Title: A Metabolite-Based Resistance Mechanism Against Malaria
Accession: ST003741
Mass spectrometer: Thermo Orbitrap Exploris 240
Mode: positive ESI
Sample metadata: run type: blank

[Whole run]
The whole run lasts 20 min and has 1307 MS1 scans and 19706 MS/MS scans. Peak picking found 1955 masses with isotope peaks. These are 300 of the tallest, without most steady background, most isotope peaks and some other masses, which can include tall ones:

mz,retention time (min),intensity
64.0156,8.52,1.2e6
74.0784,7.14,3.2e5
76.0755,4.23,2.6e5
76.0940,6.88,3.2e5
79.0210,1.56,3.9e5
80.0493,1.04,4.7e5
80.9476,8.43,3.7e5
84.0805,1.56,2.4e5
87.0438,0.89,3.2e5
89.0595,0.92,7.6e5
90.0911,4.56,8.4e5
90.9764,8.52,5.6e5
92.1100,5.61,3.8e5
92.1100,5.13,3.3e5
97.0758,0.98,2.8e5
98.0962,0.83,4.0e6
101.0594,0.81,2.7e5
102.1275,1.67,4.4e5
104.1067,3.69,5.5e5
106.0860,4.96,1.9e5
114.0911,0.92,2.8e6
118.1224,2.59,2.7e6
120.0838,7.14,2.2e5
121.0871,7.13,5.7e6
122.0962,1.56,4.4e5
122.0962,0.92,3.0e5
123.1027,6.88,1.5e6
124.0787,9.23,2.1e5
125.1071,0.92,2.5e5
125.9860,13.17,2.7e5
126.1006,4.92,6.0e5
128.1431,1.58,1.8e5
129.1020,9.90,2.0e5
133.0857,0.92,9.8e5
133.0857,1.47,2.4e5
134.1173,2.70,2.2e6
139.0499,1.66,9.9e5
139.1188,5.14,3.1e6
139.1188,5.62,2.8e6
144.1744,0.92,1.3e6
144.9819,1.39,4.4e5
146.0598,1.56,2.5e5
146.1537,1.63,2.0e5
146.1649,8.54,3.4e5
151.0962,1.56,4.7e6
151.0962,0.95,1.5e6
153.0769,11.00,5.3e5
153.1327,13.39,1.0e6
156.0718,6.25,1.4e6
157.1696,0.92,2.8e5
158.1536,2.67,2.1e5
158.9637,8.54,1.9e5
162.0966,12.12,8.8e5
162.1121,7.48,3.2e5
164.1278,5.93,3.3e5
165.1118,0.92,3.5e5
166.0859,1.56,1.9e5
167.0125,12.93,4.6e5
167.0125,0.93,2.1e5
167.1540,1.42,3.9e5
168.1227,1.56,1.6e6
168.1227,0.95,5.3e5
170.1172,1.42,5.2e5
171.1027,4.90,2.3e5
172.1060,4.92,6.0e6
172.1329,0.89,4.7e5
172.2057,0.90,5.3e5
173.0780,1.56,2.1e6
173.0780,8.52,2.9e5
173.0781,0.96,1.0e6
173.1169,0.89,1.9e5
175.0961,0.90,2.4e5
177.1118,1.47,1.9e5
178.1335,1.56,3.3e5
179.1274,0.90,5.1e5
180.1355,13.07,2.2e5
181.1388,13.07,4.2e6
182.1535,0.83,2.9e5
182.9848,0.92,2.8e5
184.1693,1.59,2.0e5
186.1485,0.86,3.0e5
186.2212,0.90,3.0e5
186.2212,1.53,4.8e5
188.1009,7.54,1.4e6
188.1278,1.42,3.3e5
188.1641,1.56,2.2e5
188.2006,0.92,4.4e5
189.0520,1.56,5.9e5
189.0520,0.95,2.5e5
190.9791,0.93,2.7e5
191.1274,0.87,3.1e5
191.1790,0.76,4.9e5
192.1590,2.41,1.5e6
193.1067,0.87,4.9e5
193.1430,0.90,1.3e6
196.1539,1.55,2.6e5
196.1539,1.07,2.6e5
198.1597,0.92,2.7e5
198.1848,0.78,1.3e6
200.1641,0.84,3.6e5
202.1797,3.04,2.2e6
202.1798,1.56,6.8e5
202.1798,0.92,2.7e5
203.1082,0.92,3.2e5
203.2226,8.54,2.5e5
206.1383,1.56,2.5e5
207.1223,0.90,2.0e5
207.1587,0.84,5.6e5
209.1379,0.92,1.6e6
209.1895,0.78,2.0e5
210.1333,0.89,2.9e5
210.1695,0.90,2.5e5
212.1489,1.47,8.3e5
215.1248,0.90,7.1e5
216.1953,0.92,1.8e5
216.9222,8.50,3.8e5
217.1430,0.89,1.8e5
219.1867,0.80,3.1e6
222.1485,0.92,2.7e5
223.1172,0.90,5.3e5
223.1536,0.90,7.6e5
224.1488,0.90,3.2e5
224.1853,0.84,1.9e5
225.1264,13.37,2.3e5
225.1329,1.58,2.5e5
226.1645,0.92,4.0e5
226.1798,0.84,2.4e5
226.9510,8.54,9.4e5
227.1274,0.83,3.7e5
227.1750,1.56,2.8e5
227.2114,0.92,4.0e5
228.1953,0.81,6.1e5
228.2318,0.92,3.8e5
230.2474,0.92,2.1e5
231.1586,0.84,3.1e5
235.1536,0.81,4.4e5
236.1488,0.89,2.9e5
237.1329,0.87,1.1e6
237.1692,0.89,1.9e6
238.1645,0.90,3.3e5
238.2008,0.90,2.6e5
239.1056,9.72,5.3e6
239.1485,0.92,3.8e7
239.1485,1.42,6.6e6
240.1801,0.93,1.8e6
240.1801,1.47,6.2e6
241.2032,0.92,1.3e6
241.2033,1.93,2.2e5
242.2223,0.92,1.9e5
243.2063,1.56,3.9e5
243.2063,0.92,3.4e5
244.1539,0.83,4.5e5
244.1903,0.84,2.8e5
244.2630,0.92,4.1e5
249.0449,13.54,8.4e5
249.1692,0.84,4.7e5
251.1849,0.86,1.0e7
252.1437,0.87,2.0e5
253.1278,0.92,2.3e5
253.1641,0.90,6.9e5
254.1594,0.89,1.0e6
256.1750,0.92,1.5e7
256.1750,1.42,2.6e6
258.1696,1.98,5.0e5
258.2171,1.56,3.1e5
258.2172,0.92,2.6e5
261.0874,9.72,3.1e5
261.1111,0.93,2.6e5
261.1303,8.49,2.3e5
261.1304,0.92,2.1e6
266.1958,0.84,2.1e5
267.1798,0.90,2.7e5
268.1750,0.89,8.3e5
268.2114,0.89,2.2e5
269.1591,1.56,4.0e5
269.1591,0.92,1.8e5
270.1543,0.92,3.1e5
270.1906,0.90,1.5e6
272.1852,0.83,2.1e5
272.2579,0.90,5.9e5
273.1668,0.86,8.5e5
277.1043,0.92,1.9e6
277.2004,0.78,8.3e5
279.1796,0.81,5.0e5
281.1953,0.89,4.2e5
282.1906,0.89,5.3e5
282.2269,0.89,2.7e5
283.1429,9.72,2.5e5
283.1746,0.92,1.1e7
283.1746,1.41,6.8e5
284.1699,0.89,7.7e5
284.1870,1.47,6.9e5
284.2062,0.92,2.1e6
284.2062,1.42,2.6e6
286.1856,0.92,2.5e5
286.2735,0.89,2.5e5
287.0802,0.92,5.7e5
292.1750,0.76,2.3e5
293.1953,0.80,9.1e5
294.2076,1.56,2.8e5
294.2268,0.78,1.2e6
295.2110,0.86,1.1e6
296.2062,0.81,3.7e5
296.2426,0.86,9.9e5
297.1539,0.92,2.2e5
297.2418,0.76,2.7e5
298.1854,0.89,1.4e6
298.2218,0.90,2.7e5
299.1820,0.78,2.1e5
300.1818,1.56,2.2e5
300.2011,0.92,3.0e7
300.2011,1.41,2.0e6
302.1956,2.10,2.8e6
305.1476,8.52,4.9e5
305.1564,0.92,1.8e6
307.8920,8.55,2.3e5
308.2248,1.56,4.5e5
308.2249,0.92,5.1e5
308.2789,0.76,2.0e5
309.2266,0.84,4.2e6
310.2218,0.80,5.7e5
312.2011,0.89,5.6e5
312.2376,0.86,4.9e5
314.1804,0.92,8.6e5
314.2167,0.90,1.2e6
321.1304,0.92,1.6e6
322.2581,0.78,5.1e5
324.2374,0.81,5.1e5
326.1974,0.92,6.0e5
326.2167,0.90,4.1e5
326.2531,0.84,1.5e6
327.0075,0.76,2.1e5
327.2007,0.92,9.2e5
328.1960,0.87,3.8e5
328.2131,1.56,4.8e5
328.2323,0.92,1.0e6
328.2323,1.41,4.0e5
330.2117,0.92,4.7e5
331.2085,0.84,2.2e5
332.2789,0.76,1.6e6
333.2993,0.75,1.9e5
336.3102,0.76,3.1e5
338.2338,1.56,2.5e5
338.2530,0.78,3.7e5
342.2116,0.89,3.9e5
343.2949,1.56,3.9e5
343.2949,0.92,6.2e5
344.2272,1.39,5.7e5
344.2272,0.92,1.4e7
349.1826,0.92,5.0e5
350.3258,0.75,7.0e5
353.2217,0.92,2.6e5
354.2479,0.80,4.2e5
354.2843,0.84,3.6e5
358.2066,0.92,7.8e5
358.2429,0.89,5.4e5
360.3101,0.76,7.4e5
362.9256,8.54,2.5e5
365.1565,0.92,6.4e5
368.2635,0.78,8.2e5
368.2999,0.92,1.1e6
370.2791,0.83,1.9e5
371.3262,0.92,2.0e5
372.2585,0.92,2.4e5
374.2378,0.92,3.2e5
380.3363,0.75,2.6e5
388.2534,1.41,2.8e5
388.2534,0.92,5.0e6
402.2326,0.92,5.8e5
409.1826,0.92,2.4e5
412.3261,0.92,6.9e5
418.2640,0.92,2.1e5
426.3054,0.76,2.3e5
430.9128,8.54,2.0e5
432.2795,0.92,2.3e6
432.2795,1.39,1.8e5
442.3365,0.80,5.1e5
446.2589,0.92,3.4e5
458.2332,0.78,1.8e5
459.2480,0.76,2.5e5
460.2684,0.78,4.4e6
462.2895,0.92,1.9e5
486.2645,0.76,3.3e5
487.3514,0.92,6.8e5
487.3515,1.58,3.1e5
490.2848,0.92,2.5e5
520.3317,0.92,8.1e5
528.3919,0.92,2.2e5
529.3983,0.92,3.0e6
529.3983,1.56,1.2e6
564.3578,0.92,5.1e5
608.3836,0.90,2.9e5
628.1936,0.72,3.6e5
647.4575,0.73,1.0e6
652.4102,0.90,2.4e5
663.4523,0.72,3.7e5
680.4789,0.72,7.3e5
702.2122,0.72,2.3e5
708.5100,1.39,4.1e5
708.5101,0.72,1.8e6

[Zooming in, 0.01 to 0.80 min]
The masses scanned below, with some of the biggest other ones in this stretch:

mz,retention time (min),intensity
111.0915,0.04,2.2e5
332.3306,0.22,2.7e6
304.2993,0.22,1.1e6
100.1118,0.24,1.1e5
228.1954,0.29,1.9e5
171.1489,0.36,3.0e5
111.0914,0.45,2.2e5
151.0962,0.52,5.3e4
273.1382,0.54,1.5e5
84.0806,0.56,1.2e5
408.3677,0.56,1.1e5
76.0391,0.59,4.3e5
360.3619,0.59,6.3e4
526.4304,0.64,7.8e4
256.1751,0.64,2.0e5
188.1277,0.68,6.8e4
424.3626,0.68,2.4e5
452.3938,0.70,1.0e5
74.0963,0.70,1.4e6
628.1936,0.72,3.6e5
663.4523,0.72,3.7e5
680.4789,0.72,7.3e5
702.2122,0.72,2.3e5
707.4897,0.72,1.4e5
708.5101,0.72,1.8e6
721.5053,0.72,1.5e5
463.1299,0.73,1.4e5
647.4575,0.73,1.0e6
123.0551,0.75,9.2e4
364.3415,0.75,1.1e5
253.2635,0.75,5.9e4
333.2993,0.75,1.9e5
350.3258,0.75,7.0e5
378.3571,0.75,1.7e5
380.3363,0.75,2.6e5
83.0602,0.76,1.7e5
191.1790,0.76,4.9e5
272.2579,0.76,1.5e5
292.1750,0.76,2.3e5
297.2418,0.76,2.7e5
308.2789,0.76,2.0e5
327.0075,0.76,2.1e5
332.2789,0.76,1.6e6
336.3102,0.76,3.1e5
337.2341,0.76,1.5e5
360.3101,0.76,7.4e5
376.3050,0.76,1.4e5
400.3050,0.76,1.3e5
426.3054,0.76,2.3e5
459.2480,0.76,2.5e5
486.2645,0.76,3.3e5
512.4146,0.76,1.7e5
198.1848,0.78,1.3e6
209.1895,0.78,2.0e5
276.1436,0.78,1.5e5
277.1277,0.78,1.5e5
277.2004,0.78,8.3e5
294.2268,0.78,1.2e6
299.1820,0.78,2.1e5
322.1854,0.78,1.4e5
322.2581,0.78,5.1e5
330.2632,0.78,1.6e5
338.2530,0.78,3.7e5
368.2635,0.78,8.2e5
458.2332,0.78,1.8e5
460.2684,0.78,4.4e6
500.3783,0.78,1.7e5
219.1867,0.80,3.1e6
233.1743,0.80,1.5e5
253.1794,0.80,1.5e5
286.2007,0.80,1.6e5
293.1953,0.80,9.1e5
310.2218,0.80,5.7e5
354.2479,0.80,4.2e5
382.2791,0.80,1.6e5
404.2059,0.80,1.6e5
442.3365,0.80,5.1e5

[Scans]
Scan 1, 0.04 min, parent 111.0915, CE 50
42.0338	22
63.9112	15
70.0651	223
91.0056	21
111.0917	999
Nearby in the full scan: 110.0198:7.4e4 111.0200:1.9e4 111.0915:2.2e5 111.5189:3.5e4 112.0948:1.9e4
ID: Ion formula C6H11N2+; adduct and structure open. Estimated probability 0.99.
Peak assignments:
111.0917: C6H11N2+ precursor
70.0651: C4H8N+
42.0338: C2H4N+

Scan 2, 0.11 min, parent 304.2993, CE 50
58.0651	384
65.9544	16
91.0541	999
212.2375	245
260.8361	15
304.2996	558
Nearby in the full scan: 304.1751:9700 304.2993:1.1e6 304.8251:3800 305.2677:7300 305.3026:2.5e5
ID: Ion formula C21H38N+; adduct and structure open. Estimated probability 1.00. Class: Benzene and substituted derivatives.
Peak assignments:
304.2996: C21H38N+ precursor
212.2375: C14H30N+
91.0541: C7H7+
58.0651: C3H8N+

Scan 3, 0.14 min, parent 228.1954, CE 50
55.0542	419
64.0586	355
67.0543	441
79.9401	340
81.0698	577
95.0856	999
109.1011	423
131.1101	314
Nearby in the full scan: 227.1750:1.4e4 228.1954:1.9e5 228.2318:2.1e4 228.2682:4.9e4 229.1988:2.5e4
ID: Ion formula C13H26NO2+; adduct and structure open. Estimated probability 1.00.
Peak assignments:
109.1011: C8H13+
95.0856: C7H11+
81.0698: C6H9+
67.0543: C5H7+
55.0542: C4H7+

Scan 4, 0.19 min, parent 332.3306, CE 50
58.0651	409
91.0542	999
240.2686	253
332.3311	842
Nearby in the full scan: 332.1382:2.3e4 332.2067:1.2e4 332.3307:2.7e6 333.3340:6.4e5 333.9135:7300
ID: Benzyl-dimethyl-tetradecylammonium, CCCCCCCCCCCCCC[N+](C)(C)Cc1ccccc1 or a close isomer (C23H42N, [M]+). Estimated probability 0.97.
Peak assignments:
332.3311: C23H42N+ precursor
240.2686: C16H34N+
91.0542: C7H7+
58.0651: C3H8N+

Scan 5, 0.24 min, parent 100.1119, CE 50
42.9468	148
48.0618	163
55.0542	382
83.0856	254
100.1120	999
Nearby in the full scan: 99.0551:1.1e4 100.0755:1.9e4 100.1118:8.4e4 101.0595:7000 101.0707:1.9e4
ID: Ion formula C6H14N+; adduct and structure open. Estimated probability 1.00.
Peak assignments:
100.1120: C6H14N+ precursor
83.0856: C6H11+
55.0542: C4H7+

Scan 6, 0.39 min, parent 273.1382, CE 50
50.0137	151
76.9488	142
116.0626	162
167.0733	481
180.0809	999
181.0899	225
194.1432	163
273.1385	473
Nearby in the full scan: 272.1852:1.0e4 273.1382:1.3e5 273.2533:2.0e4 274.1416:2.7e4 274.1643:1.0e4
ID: Ion formula C19H17N2+; adduct and structure open. Estimated probability 0.95.
Peak assignments:
273.1385: C19H17N2+ precursor
180.0809: C13H10N+
167.0733: C12H9N+•
116.0626: C9H8+•

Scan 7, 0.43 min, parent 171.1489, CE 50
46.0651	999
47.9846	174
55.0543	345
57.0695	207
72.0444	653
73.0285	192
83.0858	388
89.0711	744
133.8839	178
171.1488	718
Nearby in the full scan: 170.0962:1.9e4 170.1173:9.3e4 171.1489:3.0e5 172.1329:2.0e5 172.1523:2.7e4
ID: 3-Cyclohexyl-1,1-dimethylurea, CN(C)C(=O)NC1CCCCC1; C9H18N2O, [M+H]+. No standard was run. Estimated probability 0.90. Class: Organic carbonic acids and derivatives.
Candidates for C9H18N2O [M+H]+, with the chance of each:
3-Cyclohexyl-1,1-dimethylurea, CN(C)C(=O)NC1CCCCC1, p=0.90
not listed, p=0.10
Peak assignments:
171.1488: C9H19N2O+ precursor
89.0711: C3H9N2O+
83.0858: C6H11+
72.0444: C3H6NO+
57.0695: C4H9+
55.0543: C4H7+
46.0651: C2H8N+

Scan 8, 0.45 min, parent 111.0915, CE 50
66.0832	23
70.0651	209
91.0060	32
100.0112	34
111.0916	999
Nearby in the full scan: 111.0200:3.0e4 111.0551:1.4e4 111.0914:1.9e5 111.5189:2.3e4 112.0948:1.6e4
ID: Ion formula C6H11N2+; adduct and structure open. Estimated probability 0.98.
Peak assignments:
111.0916: C6H11N2+ precursor
70.0651: C4H8N+

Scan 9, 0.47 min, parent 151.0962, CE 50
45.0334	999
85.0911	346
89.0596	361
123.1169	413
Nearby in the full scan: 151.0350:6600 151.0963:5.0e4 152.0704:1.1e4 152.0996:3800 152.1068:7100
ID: Likely formula C6H14O4 ([M+H]+, ion C6H15O4+). Estimated probability 0.90.
Candidates for C6H14O4 [M+H]+, with the chance of each:
Triethylene glycol, OCCOCCOCCO, p=0.30
not listed, p=0.70
Peak assignments:
89.0596: C4H9O2+
45.0334: C2H5O+

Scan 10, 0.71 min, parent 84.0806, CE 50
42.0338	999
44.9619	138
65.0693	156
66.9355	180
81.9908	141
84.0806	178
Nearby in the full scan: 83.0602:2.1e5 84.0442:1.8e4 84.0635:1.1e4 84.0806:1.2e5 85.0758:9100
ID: Ion formula C5H10N+; adduct and structure open. Possibly formed in the source. Estimated probability 1.00.
Peak assignments:
84.0806: C5H10N+ precursor
42.0338: C2H4N+

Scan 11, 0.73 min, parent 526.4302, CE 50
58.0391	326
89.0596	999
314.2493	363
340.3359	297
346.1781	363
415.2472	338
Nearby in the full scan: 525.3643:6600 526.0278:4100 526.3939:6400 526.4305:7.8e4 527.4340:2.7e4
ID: Ion formula C27H60NO8+; adduct and structure open. A better scan would help confirm this. Much of the strong signal is not assigned to this ion.

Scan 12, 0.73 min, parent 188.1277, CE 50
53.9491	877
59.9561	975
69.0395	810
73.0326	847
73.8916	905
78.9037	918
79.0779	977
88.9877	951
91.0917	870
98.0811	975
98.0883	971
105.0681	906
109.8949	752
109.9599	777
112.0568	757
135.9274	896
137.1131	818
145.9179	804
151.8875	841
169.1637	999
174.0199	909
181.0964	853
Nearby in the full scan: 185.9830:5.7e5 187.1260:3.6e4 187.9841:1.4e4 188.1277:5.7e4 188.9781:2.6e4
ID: Best ion formula, uncertain: C9H18NO3+. A better scan would help confirm this. Much of the strong signal is not assigned to this ion.

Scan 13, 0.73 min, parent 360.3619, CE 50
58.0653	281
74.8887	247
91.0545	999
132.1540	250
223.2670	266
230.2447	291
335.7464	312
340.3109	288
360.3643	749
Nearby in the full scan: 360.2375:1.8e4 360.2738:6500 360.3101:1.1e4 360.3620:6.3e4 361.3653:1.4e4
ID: Tentatively Cetalkonium, CCCCCCCCCCCCCCCC[N+](C)(C)Cc1ccccc1 or a related isomer (C25H46N, [M]+).

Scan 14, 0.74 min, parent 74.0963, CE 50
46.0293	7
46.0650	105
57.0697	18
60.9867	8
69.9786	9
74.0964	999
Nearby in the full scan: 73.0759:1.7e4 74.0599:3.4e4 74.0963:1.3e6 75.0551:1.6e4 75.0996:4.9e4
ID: Ion formula C4H12N+; adduct and structure open. Estimated probability 1.00.
Peak assignments:
74.0964: C4H12N+ precursor
57.0697: C4H9+
46.0650: C2H8N+

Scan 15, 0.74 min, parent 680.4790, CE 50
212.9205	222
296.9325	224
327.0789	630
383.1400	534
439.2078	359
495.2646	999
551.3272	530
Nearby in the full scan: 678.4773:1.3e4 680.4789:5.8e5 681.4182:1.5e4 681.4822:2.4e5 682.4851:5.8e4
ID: [M+NH4]+ of C42H63O4P; best candidate, uncertain: Tris(2,4-di-tert-butylphenyl)phosphate, CC(C)(C)c1ccc(OP(=O)(Oc2ccc(C(C)(C)C)cc2C(C)(C)C)Oc2ccc(C(C)(C)C)cc2C(C)(C)C)c(C(C)(C)C)c1. This ion alone may not settle the call. Estimated probability 0.53.
Peak assignments:
551.3272: C34H48O4P+
495.2646: C30H40O4P+
383.1400: C22H24O4P+

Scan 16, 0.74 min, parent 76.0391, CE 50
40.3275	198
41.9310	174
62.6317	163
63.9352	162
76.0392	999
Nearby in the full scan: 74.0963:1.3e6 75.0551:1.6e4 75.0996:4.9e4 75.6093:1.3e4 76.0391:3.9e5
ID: Best ion formula, uncertain: C2H6NO2+. A better scan would help confirm this.

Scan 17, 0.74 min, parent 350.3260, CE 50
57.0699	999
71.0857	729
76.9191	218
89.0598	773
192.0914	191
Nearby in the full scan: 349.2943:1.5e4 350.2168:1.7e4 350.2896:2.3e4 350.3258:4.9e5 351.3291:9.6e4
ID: Likely formula C19H40O4 ([M+NH4]+, ion C19H44NO4+). Estimated probability 0.75.
Candidates for C19H40O4 [M+NH4]+, with the chance of each:
2-[2-(2-tridecoxyethoxy)ethoxy]ethanol, CCCCCCCCCCCCCOCCOCCOCCO, p=0.36
2-[2-[2-(11-methyldodecoxy)ethoxy]ethoxy]ethanol, CC(C)CCCCCCCCCCOCCOCCOCCO, p=0.08
not listed, p=0.56
Peak assignments:
71.0857: C5H11+
57.0699: C4H9+

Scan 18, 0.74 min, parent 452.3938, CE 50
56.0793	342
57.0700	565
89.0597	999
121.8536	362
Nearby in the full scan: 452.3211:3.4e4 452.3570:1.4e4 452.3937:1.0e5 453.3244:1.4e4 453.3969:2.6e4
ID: Tentatively CCCCCCCCCCCCCCOCCOCCOCCOCCOCCO or a related isomer (C24H50O6, [M+NH4]+). Estimated probability 0.50. Class: Organooxygen compounds. A better scan would help confirm this.
Peak assignments:
57.0700: C4H9+

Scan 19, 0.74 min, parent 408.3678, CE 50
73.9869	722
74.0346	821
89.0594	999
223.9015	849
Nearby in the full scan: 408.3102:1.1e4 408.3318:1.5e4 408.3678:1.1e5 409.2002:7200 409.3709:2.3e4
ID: Best ion formula, uncertain: C22H50NO5+. A better scan would help confirm this.

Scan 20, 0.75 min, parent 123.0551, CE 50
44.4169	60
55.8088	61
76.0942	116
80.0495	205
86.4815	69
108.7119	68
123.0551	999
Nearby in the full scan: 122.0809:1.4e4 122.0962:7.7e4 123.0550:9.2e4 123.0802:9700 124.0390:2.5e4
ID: Ion formula C6H7N2O+; adduct and structure open. A better scan would help confirm this.

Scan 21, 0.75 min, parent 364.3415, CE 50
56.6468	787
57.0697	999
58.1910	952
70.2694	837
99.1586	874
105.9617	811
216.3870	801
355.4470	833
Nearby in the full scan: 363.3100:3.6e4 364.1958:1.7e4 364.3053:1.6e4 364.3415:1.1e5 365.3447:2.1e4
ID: Ion formula C20H46NO4+; adduct and structure open. A better scan would help confirm this. Much of the strong signal is not assigned to this ion.

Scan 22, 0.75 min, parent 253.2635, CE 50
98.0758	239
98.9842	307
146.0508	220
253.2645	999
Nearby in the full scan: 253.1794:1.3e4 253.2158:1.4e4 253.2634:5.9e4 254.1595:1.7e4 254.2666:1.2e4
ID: Best ion formula, uncertain: C16H33N2+. A better scan would help confirm this.

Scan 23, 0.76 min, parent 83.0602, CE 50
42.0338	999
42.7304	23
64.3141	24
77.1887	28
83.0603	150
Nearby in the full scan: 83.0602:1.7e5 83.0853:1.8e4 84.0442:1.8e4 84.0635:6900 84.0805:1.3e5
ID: Ion formula C4H7N2+; adduct and structure open. A better scan would help confirm this. Estimated probability 0.98.
Peak assignments:
83.0603: C4H7N2+ precursor
42.0338: C2H4N+

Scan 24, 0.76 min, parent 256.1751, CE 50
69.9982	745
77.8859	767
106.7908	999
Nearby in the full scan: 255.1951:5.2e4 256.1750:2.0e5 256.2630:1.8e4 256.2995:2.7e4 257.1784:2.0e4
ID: Ion formula C10H26NO6+; adduct and structure open. A better scan would help confirm this. Much of the strong signal is not assigned to this ion.

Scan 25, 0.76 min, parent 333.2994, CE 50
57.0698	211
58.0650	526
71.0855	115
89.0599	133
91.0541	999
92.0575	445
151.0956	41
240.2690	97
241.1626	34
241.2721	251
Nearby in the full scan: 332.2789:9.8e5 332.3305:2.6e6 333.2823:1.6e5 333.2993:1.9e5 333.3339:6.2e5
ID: Tentatively 2-[2-(2-tridecoxyethoxy)ethoxy]ethanol, CCCCCCCCCCCCCOCCOCCOCCO or a related isomer (C19H40O4, [M+H]+). Estimated probability 0.52. The spectrum may be mixed.
Peak assignments:
151.0956: C6H15O4+
91.0541: C7H7+
71.0855: C5H11+
57.0698: C4H9+

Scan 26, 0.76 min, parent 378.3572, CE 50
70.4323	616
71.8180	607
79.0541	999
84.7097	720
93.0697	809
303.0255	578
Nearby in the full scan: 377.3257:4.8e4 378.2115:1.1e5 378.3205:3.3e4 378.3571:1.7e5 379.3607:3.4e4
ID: Ion formula C21H48NO4+; adduct and structure open. A better scan would help confirm this. Much of the strong signal is not assigned to this ion. The spectrum may be mixed.

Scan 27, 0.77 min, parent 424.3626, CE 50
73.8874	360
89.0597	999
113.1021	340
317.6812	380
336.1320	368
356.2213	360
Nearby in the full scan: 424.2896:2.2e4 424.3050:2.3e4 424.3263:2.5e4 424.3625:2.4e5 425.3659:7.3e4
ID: Best ion formula, uncertain: C22H50NO6+. A better scan would help confirm this. Much of the strong signal is not assigned to this ion.

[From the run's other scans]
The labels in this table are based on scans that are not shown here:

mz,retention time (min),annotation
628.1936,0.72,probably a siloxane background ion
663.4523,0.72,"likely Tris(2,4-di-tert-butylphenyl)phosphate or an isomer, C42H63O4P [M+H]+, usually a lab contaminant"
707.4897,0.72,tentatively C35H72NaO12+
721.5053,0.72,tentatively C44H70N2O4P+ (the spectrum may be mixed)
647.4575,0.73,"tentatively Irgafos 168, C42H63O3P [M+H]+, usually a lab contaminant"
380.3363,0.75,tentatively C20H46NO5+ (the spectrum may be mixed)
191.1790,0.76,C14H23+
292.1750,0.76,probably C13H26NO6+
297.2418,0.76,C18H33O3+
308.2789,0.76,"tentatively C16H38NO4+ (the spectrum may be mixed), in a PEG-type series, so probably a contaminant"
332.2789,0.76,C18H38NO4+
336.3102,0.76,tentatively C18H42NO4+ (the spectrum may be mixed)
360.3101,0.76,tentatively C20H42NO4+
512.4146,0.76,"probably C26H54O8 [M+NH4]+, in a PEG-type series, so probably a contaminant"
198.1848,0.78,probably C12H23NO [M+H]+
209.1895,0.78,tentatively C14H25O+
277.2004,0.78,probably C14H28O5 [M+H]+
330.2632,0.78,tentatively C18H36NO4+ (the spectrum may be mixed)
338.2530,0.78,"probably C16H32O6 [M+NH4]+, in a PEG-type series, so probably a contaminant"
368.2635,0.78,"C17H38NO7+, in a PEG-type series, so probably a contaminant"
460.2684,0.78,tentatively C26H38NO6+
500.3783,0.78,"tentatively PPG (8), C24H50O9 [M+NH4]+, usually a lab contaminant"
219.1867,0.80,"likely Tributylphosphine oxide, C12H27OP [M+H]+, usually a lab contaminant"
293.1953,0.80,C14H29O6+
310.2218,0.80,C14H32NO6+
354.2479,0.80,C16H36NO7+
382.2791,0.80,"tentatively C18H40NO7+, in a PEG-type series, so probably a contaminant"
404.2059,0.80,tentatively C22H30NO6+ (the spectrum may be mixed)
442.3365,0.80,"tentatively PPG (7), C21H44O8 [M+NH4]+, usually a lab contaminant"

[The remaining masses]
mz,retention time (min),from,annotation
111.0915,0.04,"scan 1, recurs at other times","C6H11N2+ (perhaps background, or a peak's tail)"
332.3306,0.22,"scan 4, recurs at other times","Benzyl-dimethyl-tetradecylammonium or an isomer, C23H42N [M]+, usually a lab contaminant (perhaps background, or a peak's tail)"
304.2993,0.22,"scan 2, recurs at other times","C21H38N+ (perhaps background, or a peak's tail)"
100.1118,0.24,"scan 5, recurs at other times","C6H14N+ (perhaps background, or a peak's tail)"
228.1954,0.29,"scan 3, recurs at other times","C13H26NO2+ (perhaps background, or a peak's tail)"
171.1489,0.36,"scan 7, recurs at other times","3-Cyclohexyl-1,1-dimethylurea, C9H18N2O [M+H]+ (perhaps background, or a peak's tail)"
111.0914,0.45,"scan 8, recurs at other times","C6H11N2+ (perhaps background, or a peak's tail)"
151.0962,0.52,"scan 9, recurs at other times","probably C6H14O4 [M+H]+ (perhaps background, or a peak's tail)"
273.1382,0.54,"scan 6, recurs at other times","C19H17N2+ (perhaps background, or a peak's tail)"
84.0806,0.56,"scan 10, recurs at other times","C5H10N+ (perhaps background, or a peak's tail)"
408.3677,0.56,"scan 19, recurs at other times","tentatively C22H50NO5+ (perhaps background, or a peak's tail)"
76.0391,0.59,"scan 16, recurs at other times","tentatively C2H6NO2+ (perhaps background, or a peak's tail)"
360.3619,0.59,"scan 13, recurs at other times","tentatively Cetalkonium or an isomer, C25H46N [M]+, usually a lab contaminant (perhaps background, or a peak's tail)"
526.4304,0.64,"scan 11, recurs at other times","probably C27H60NO8+ (the spectrum may be mixed) (perhaps background, or a peak's tail)"
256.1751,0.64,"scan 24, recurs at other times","probably C10H26NO6+ (the spectrum may be mixed) (perhaps background, or a peak's tail)"
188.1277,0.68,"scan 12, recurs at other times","tentatively C9H18NO3+ (the spectrum may be mixed) (perhaps background, or a peak's tail)"
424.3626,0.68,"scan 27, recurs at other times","tentatively C22H50NO6+ (the spectrum may be mixed) (perhaps background, or a peak's tail)"
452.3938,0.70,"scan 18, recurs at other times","tentatively CCCCCCCCCCCCCCOCCOCCOCCOCCOCCO or an isomer, C24H50O6 [M+NH4]+, usually a lab contaminant (perhaps background, or a peak's tail)"
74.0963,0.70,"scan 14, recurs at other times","C4H12N+ (perhaps background, or a peak's tail)"
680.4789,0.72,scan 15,"tentatively Tris(2,4-di-tert-butylphenyl)phosphate, C42H63O4P [M+NH4]+, usually a lab contaminant"
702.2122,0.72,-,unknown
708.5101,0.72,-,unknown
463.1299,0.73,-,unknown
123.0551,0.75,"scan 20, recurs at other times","probably C6H7N2O+ (perhaps background, or a peak's tail)"
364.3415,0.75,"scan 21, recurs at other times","probably C20H46NO4+ (the spectrum may be mixed) (perhaps background, or a peak's tail)"
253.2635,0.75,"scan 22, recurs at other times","tentatively C16H33N2+ (perhaps background, or a peak's tail)"
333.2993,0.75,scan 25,"tentatively 2-[2-(2-tridecoxyethoxy)ethoxy]ethanol or an isomer, C19H40O4 [M+H]+ (the spectrum may be mixed), usually a lab contaminant"
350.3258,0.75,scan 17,probably C19H40O4 [M+NH4]+
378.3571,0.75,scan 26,probably C21H48NO4+ (the spectrum may be mixed)
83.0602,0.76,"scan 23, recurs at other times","probably C4H7N2+ (perhaps background, or a peak's tail)"
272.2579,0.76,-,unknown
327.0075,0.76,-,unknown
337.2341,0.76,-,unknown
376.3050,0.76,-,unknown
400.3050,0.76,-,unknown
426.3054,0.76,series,"probably a PEG-type polymer or detergent, in a series 44.026 Da apart in neutral mass"
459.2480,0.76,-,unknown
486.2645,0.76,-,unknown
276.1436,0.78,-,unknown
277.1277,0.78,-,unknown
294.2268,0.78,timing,probably [M+NH4]+ of the molecule that gives 277.2004 (C14H28O5)
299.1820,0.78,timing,probably [M+Na]+ of the molecule that gives 277.2004 (C14H28O5)
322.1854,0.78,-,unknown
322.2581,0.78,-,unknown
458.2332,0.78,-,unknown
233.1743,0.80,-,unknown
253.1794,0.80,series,"probably a PEG-type polymer or detergent, in a series 44.026 Da apart in neutral mass"
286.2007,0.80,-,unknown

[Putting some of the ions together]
- At 0.78 min, 3 masses probably come from one molecule, C14H28O5: 277.2004 [M+H]+, 299.1820 [M+Na]+ and 294.2268 [M+NH4]+.